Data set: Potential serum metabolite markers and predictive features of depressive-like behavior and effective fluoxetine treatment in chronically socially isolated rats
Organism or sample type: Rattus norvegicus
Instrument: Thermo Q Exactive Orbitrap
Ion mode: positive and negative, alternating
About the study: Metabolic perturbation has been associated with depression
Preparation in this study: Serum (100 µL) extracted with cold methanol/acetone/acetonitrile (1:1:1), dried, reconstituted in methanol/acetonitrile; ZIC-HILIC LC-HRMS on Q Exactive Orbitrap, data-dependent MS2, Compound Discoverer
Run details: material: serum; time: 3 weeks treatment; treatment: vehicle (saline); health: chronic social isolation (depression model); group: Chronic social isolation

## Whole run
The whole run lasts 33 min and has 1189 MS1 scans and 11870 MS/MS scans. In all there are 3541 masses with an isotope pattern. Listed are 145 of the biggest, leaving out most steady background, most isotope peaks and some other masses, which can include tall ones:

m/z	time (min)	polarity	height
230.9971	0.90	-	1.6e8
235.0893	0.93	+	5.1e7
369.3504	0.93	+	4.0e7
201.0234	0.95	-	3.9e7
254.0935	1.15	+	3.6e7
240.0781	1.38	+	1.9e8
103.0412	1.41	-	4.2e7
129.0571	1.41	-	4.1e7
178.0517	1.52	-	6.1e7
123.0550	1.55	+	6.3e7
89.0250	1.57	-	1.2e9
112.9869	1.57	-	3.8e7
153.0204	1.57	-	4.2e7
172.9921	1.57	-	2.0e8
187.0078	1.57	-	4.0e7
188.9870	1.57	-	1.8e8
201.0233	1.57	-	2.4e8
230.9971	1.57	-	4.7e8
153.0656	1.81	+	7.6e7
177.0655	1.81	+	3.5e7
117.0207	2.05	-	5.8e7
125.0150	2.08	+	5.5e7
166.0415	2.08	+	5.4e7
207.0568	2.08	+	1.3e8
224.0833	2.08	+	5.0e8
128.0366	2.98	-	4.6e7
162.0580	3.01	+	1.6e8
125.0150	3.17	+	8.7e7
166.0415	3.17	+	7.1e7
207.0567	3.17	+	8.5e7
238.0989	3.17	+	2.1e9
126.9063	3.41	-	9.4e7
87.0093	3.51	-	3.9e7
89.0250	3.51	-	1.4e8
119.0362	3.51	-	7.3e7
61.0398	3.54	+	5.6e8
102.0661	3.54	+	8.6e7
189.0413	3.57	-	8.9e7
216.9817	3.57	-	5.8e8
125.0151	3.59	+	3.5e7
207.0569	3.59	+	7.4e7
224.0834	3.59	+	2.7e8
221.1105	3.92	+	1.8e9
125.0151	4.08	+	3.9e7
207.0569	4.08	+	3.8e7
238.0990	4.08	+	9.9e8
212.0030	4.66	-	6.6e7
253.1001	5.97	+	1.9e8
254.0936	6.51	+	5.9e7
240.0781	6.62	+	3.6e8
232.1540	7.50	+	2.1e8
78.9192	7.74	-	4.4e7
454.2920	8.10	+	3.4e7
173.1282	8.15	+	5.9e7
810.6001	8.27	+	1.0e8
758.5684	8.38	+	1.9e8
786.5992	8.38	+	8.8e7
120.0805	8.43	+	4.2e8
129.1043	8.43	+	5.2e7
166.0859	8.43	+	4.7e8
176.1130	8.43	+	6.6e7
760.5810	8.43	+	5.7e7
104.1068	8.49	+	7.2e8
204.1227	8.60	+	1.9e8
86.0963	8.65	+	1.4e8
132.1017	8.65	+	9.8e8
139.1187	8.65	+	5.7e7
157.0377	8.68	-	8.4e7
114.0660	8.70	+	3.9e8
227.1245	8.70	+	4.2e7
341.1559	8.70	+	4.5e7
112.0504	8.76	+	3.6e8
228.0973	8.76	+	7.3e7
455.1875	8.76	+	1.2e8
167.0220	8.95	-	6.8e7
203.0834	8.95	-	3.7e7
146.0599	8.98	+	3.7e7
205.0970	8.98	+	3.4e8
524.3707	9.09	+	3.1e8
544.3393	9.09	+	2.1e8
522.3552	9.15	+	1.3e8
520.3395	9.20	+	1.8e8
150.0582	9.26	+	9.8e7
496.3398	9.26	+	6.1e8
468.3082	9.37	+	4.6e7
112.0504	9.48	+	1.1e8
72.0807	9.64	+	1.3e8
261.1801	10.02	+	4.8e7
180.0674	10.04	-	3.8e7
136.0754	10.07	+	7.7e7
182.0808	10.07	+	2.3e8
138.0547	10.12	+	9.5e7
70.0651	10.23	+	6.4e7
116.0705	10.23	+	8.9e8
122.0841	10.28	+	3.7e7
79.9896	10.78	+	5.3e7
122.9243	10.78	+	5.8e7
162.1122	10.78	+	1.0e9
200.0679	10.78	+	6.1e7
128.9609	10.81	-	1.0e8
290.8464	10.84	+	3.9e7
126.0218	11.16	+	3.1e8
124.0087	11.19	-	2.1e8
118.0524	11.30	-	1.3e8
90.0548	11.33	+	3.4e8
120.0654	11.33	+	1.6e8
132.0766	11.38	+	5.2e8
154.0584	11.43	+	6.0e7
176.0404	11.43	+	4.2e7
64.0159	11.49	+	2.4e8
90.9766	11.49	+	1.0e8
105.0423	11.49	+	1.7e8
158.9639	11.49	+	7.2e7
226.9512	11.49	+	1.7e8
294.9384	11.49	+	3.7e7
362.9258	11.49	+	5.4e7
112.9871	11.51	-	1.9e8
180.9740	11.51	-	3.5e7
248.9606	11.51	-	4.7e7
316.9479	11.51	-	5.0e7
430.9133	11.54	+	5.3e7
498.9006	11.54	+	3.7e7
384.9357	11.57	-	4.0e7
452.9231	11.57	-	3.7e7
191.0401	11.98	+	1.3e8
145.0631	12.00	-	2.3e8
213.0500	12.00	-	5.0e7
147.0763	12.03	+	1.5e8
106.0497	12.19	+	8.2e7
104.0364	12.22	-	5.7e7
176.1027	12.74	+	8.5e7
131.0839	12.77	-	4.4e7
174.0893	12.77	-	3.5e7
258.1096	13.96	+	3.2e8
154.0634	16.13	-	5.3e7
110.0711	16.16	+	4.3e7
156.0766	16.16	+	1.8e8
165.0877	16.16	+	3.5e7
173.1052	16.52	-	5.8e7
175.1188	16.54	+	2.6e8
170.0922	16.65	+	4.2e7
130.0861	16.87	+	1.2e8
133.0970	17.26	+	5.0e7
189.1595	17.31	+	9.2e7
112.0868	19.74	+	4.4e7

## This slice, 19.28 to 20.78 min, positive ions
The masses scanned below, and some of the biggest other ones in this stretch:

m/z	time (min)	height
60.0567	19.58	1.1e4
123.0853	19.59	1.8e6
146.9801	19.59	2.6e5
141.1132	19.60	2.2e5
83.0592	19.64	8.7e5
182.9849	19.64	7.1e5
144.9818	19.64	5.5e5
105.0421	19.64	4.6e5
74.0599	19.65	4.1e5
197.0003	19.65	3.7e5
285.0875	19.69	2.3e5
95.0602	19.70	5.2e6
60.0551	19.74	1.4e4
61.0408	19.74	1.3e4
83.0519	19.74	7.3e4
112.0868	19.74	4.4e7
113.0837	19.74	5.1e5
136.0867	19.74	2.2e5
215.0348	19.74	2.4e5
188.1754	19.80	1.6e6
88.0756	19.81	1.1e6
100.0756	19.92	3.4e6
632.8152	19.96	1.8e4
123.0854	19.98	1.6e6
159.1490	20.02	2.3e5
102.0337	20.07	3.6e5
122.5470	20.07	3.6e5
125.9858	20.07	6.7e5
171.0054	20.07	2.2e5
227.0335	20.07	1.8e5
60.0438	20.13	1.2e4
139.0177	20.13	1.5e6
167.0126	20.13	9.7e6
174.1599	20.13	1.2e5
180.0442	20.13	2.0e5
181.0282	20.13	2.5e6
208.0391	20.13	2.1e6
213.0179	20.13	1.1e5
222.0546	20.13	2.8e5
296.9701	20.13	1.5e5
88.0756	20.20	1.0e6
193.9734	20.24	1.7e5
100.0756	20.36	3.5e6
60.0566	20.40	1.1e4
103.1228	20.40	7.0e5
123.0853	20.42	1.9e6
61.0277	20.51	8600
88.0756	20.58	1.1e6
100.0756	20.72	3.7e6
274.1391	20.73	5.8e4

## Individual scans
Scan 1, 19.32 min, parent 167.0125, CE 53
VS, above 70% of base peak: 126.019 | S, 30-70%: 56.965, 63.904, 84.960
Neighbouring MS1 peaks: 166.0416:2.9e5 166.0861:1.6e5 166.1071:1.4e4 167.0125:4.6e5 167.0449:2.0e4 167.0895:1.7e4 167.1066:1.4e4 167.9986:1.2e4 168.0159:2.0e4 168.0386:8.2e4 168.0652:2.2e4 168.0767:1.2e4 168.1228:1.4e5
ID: Reads as inorganic or metal-containing ion. Estimated probability 0.65.

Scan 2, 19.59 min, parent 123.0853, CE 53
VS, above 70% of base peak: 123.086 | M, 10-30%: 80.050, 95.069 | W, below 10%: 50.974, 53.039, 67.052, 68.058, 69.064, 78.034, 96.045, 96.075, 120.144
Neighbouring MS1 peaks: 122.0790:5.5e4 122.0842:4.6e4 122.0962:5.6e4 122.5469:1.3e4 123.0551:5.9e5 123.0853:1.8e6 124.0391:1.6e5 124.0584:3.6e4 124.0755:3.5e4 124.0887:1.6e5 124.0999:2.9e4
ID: Mass differences fit HCN to 96.075.

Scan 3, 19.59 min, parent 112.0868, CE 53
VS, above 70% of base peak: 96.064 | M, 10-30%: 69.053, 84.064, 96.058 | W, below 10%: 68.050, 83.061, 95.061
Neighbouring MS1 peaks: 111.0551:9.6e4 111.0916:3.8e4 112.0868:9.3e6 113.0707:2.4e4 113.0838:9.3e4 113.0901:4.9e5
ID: Ion formula C5H10N3+; adduct and structure open. Possibly formed in the source. Much of the strong signal is not assigned to this ion.

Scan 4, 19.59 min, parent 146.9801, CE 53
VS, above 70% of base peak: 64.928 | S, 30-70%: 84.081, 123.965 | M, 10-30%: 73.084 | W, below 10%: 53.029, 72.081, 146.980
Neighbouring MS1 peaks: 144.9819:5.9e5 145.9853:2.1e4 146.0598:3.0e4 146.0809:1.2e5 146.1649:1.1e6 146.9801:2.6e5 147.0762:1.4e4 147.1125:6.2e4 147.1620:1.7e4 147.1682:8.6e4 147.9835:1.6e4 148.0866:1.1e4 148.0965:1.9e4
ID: Reads as inorganic or metal-containing ion. Estimated probability 0.80.

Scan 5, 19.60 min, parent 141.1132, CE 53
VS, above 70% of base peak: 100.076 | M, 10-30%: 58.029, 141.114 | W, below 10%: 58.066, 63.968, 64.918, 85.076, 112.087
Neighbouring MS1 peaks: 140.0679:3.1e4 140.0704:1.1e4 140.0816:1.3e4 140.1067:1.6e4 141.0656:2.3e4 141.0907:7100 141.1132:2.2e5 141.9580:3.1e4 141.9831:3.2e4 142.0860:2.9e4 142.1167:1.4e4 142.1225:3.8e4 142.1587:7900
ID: Ion formula C6H13N4+; adduct and structure open. Much of the strong signal is not assigned to this ion.

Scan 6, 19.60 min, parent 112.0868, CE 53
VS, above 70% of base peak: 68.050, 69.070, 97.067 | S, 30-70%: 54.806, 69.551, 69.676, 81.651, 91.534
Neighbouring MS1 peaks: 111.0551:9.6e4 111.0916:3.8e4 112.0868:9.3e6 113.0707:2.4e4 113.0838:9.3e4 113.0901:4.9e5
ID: Ion formula C5H10N3+; adduct and structure open. Possibly formed in the source. Much of the strong signal is not assigned to this ion.

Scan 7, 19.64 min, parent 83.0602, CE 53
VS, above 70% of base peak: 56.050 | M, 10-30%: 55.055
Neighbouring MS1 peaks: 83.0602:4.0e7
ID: C4H7N2+; most likely C4H6N2 as [M+H]+. No structure assigned. A better scan would help confirm this. Estimated probability 0.90.
Peak formulas, by exact mass:
m/z 56.050 C3H6N+ loss of HCN
Possible structures for C4H6N2 [M+H]+ (probability):
Fomepizole, Cc1cn[nH]c1 (0.34)
4-methylimidazole, Cc1cnc[nH]1 (0.06)
other (0.60)

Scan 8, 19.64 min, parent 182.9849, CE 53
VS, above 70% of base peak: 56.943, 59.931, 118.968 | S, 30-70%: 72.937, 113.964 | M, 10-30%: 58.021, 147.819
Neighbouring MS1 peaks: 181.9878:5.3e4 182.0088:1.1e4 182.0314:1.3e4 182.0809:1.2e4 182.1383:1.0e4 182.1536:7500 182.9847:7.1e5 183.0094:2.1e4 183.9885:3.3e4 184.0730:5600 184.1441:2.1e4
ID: Reads as inorganic or metal-containing ion. Estimated probability 0.80.

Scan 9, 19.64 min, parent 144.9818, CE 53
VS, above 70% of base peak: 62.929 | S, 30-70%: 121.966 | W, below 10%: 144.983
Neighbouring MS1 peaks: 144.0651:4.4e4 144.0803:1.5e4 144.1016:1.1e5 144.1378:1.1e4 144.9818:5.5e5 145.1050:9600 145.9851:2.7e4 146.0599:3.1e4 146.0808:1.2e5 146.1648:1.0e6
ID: Reads as inorganic or metal-containing ion. Estimated probability 0.65.

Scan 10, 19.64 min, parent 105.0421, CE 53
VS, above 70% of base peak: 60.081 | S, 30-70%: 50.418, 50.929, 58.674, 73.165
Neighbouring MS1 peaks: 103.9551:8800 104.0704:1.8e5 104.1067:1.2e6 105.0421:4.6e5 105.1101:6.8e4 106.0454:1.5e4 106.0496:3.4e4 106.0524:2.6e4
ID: Ion formula C4H6N2Na+; adduct and structure open. Another ion of the same compound would help confirm this.

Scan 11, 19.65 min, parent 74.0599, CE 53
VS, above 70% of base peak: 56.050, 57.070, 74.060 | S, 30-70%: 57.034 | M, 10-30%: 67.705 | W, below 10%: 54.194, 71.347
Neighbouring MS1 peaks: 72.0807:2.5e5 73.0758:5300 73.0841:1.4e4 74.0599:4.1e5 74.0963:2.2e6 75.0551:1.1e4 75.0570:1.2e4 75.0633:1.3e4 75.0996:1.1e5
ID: C3H8NO+; most likely C3H7NO as [M+H]+. No structure assigned. Estimated probability 0.89. The spectrum may be mixed.
Peak formulas, by exact mass:
m/z 56.050 C3H6N+ loss of H2O
m/z 57.034 C3H5O+ loss of NH3
m/z 74.060 C3H8NO+ (precursor)
Possible structures for C3H7NO [M+H]+ (probability):
Aminoacetone, CC(=O)CN (0.51)
other (0.49)

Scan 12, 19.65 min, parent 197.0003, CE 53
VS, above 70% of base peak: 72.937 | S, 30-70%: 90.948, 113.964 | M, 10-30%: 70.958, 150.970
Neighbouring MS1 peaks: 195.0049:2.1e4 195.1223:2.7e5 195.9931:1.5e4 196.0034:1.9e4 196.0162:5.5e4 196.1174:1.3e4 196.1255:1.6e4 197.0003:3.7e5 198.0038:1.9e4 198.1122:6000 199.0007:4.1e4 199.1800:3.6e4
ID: Reads as inorganic or metal-containing ion. Estimated probability 0.80.

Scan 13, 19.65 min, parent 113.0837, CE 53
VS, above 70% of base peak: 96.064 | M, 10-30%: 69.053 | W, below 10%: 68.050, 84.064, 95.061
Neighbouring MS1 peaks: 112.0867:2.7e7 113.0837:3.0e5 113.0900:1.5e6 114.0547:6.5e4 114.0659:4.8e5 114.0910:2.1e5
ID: Unknown. The spectrum may be mixed.

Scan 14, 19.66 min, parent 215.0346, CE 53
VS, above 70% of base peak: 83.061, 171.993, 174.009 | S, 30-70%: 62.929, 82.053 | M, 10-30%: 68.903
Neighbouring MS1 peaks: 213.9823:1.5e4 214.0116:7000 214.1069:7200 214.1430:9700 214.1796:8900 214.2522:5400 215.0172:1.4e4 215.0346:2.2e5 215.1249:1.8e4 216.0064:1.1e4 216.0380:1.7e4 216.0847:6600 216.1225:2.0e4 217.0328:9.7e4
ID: Reads as copper adduct ion (CuC7H12N4+). Estimated probability 0.59.

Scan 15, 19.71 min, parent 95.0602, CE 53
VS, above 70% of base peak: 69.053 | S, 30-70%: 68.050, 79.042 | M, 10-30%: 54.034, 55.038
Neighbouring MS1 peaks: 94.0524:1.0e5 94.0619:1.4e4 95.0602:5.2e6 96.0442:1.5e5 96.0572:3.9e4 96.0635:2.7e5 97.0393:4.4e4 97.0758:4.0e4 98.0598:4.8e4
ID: Ion formula C5H7N2+; adduct and structure open. Much of the strong signal is not assigned to this ion.

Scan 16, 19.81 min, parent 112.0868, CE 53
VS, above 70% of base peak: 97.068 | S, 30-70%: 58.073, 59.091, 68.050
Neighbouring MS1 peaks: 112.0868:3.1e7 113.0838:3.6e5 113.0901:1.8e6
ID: Ion formula C5H10N3+; adduct and structure open. Much of the strong signal is not assigned to this ion.

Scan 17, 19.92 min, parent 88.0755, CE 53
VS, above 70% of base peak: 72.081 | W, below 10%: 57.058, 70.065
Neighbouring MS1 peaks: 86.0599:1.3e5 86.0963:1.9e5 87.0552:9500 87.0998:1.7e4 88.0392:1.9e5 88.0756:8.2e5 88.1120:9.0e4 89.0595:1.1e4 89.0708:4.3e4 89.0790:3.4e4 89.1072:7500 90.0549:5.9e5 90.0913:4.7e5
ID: Ion formula C4H10NO+; adduct and structure open.

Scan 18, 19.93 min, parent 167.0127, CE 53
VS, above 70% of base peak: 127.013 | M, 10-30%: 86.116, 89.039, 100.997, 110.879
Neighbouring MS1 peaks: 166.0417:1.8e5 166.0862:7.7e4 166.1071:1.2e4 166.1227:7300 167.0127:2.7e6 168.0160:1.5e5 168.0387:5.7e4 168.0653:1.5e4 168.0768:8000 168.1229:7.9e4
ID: Reads as inorganic or metal-containing ion. A better scan would help confirm this. Estimated probability 0.78.

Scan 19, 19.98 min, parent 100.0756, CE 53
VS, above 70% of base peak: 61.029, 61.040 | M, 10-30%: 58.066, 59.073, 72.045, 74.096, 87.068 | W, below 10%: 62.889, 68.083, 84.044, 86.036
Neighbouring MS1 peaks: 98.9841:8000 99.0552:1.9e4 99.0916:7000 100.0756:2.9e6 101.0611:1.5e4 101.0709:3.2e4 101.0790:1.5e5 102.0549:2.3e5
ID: Ion formula C5H10NO+; adduct and structure open. Much of the strong signal is not assigned to this ion.

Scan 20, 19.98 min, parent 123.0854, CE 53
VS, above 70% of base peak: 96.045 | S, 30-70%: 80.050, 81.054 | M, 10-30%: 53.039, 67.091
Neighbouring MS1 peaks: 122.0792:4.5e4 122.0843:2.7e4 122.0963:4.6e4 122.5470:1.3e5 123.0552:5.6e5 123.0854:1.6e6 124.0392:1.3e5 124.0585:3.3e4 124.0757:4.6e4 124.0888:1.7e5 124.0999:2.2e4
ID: Unknown.

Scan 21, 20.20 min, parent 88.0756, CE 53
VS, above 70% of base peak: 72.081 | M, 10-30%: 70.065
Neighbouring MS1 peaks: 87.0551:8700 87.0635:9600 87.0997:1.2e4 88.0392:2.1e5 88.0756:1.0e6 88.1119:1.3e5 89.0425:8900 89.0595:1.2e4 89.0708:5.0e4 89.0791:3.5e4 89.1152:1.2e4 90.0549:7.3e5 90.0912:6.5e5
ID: C4H10NO+; most likely C4H9NO as [M+H]+. No structure assigned.

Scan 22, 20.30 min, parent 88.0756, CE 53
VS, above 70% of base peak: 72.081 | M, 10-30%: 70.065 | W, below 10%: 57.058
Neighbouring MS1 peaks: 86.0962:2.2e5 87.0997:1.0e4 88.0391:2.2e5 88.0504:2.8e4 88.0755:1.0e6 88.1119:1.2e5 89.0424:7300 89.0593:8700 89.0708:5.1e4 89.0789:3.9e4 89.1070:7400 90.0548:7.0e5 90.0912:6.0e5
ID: C4H10NO+; most likely C4H9NO as [M+H]+. No structure assigned.

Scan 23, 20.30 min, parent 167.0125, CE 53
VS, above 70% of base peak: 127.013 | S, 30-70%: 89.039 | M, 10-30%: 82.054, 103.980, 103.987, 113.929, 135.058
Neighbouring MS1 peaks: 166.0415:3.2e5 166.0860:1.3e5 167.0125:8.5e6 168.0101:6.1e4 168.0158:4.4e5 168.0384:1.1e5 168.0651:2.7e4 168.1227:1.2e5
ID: Reads as calcium adduct ion (CaC5H7N2O2+). A better scan would help confirm this. Estimated probability 0.74.

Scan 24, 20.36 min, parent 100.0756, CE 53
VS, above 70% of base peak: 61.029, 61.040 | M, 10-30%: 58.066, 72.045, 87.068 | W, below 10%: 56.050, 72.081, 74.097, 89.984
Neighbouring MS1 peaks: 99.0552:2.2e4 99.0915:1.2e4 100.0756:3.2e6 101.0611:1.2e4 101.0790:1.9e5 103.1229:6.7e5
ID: Ion formula C5H10NO+; adduct and structure open. Much of the strong signal is not assigned to this ion.

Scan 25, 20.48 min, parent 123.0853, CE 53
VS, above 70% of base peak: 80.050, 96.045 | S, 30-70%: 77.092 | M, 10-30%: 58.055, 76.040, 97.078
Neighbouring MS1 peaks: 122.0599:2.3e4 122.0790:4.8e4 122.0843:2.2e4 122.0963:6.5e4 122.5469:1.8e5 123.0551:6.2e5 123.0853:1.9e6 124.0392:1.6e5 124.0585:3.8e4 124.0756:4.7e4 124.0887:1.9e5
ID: Unassigned.

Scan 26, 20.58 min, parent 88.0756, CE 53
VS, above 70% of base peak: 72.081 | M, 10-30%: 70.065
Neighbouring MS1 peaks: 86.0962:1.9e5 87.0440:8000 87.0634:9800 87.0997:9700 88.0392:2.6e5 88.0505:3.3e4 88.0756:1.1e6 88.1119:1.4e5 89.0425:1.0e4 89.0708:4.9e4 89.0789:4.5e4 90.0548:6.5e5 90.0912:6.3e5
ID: C4H10NO+; most likely C4H9NO as [M+H]+. No structure assigned.

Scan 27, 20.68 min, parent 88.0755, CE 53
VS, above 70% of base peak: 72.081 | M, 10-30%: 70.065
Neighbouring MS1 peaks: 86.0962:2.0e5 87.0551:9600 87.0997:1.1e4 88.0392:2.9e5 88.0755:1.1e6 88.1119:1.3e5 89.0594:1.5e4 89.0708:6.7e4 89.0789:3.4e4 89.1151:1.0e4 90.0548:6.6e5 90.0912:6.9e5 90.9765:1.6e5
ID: C4H10NO+; most likely C4H9NO as [M+H]+. No structure assigned.

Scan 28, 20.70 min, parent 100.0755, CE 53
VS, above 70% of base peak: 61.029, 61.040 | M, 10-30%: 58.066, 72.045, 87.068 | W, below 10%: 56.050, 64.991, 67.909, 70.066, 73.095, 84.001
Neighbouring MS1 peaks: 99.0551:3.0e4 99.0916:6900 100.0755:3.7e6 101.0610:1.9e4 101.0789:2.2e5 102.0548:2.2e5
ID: Ion formula C5H10NO+; adduct and structure open. Much of the strong signal is not assigned to this ion.

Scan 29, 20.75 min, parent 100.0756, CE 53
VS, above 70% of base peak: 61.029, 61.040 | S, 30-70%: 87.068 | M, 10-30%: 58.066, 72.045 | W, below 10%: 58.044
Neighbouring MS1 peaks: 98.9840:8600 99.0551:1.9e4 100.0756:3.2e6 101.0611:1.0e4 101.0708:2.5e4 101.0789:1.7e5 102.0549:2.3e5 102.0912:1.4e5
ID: Ion formula C5H10NO+; adduct and structure open. Much of the strong signal is not assigned to this ion.

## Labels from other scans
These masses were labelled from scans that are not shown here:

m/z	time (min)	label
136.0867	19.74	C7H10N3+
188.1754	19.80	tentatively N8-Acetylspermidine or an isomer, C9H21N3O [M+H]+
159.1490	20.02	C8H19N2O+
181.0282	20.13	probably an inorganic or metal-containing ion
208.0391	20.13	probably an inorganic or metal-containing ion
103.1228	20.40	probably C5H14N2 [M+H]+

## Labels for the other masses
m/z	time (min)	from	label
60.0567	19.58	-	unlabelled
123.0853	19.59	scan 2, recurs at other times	unlabelled (perhaps background, or a peak's tail)
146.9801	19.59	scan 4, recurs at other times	probably an inorganic or metal-containing ion (perhaps background, or a peak's tail)
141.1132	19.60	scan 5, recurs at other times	probably C6H13N4+ (the spectrum may be mixed) (perhaps background, or a peak's tail)
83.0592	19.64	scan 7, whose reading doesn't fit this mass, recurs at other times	unlabelled (perhaps background, or a peak's tail)
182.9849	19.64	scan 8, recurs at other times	probably an inorganic or metal-containing ion (perhaps background, or a peak's tail)
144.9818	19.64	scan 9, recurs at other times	probably an inorganic or metal-containing ion (perhaps background, or a peak's tail)
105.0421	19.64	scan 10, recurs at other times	probably C4H6N2Na+ (perhaps background, or a peak's tail)
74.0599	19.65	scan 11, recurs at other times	probably C3H7NO [M+H]+ (the spectrum may be mixed) (perhaps background, or a peak's tail)
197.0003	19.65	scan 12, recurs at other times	probably an inorganic or metal-containing ion (perhaps background, or a peak's tail)
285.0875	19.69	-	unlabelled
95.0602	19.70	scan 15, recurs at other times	probably C5H7N2+ (the spectrum may be mixed) (perhaps background, or a peak's tail)
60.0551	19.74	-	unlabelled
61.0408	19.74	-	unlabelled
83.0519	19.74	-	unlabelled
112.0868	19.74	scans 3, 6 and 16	probably C5H10N3+ (the spectrum may be mixed)
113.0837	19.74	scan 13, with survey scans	probably an isotope peak of 112.0868
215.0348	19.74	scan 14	probably a copper adduct ion
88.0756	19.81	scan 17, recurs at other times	probably C4H10NO+ (perhaps background, or a peak's tail)
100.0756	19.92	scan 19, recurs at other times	probably C5H10NO+ (the spectrum may be mixed) (perhaps background, or a peak's tail)
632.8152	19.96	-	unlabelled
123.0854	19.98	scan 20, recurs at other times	unlabelled (perhaps background, or a peak's tail)
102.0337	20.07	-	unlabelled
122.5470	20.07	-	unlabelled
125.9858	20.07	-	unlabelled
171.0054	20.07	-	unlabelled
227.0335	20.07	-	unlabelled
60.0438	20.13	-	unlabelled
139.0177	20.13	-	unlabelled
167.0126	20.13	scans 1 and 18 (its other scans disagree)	probably an inorganic or metal-containing ion
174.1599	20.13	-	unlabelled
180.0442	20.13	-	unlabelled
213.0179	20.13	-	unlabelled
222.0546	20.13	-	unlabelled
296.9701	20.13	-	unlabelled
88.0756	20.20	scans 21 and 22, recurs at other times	probably C4H9NO [M+H]+ (perhaps background, or a peak's tail)
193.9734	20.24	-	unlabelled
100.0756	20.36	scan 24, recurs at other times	probably C5H10NO+ (the spectrum may be mixed) (perhaps background, or a peak's tail)
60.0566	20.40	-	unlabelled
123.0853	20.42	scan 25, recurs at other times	unlabelled (perhaps background, or a peak's tail)
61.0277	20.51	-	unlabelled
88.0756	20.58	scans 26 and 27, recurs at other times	probably C4H9NO [M+H]+ (perhaps background, or a peak's tail)
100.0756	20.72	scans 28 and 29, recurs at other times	probably C5H10NO+ (the spectrum may be mixed) (perhaps background, or a peak's tail)
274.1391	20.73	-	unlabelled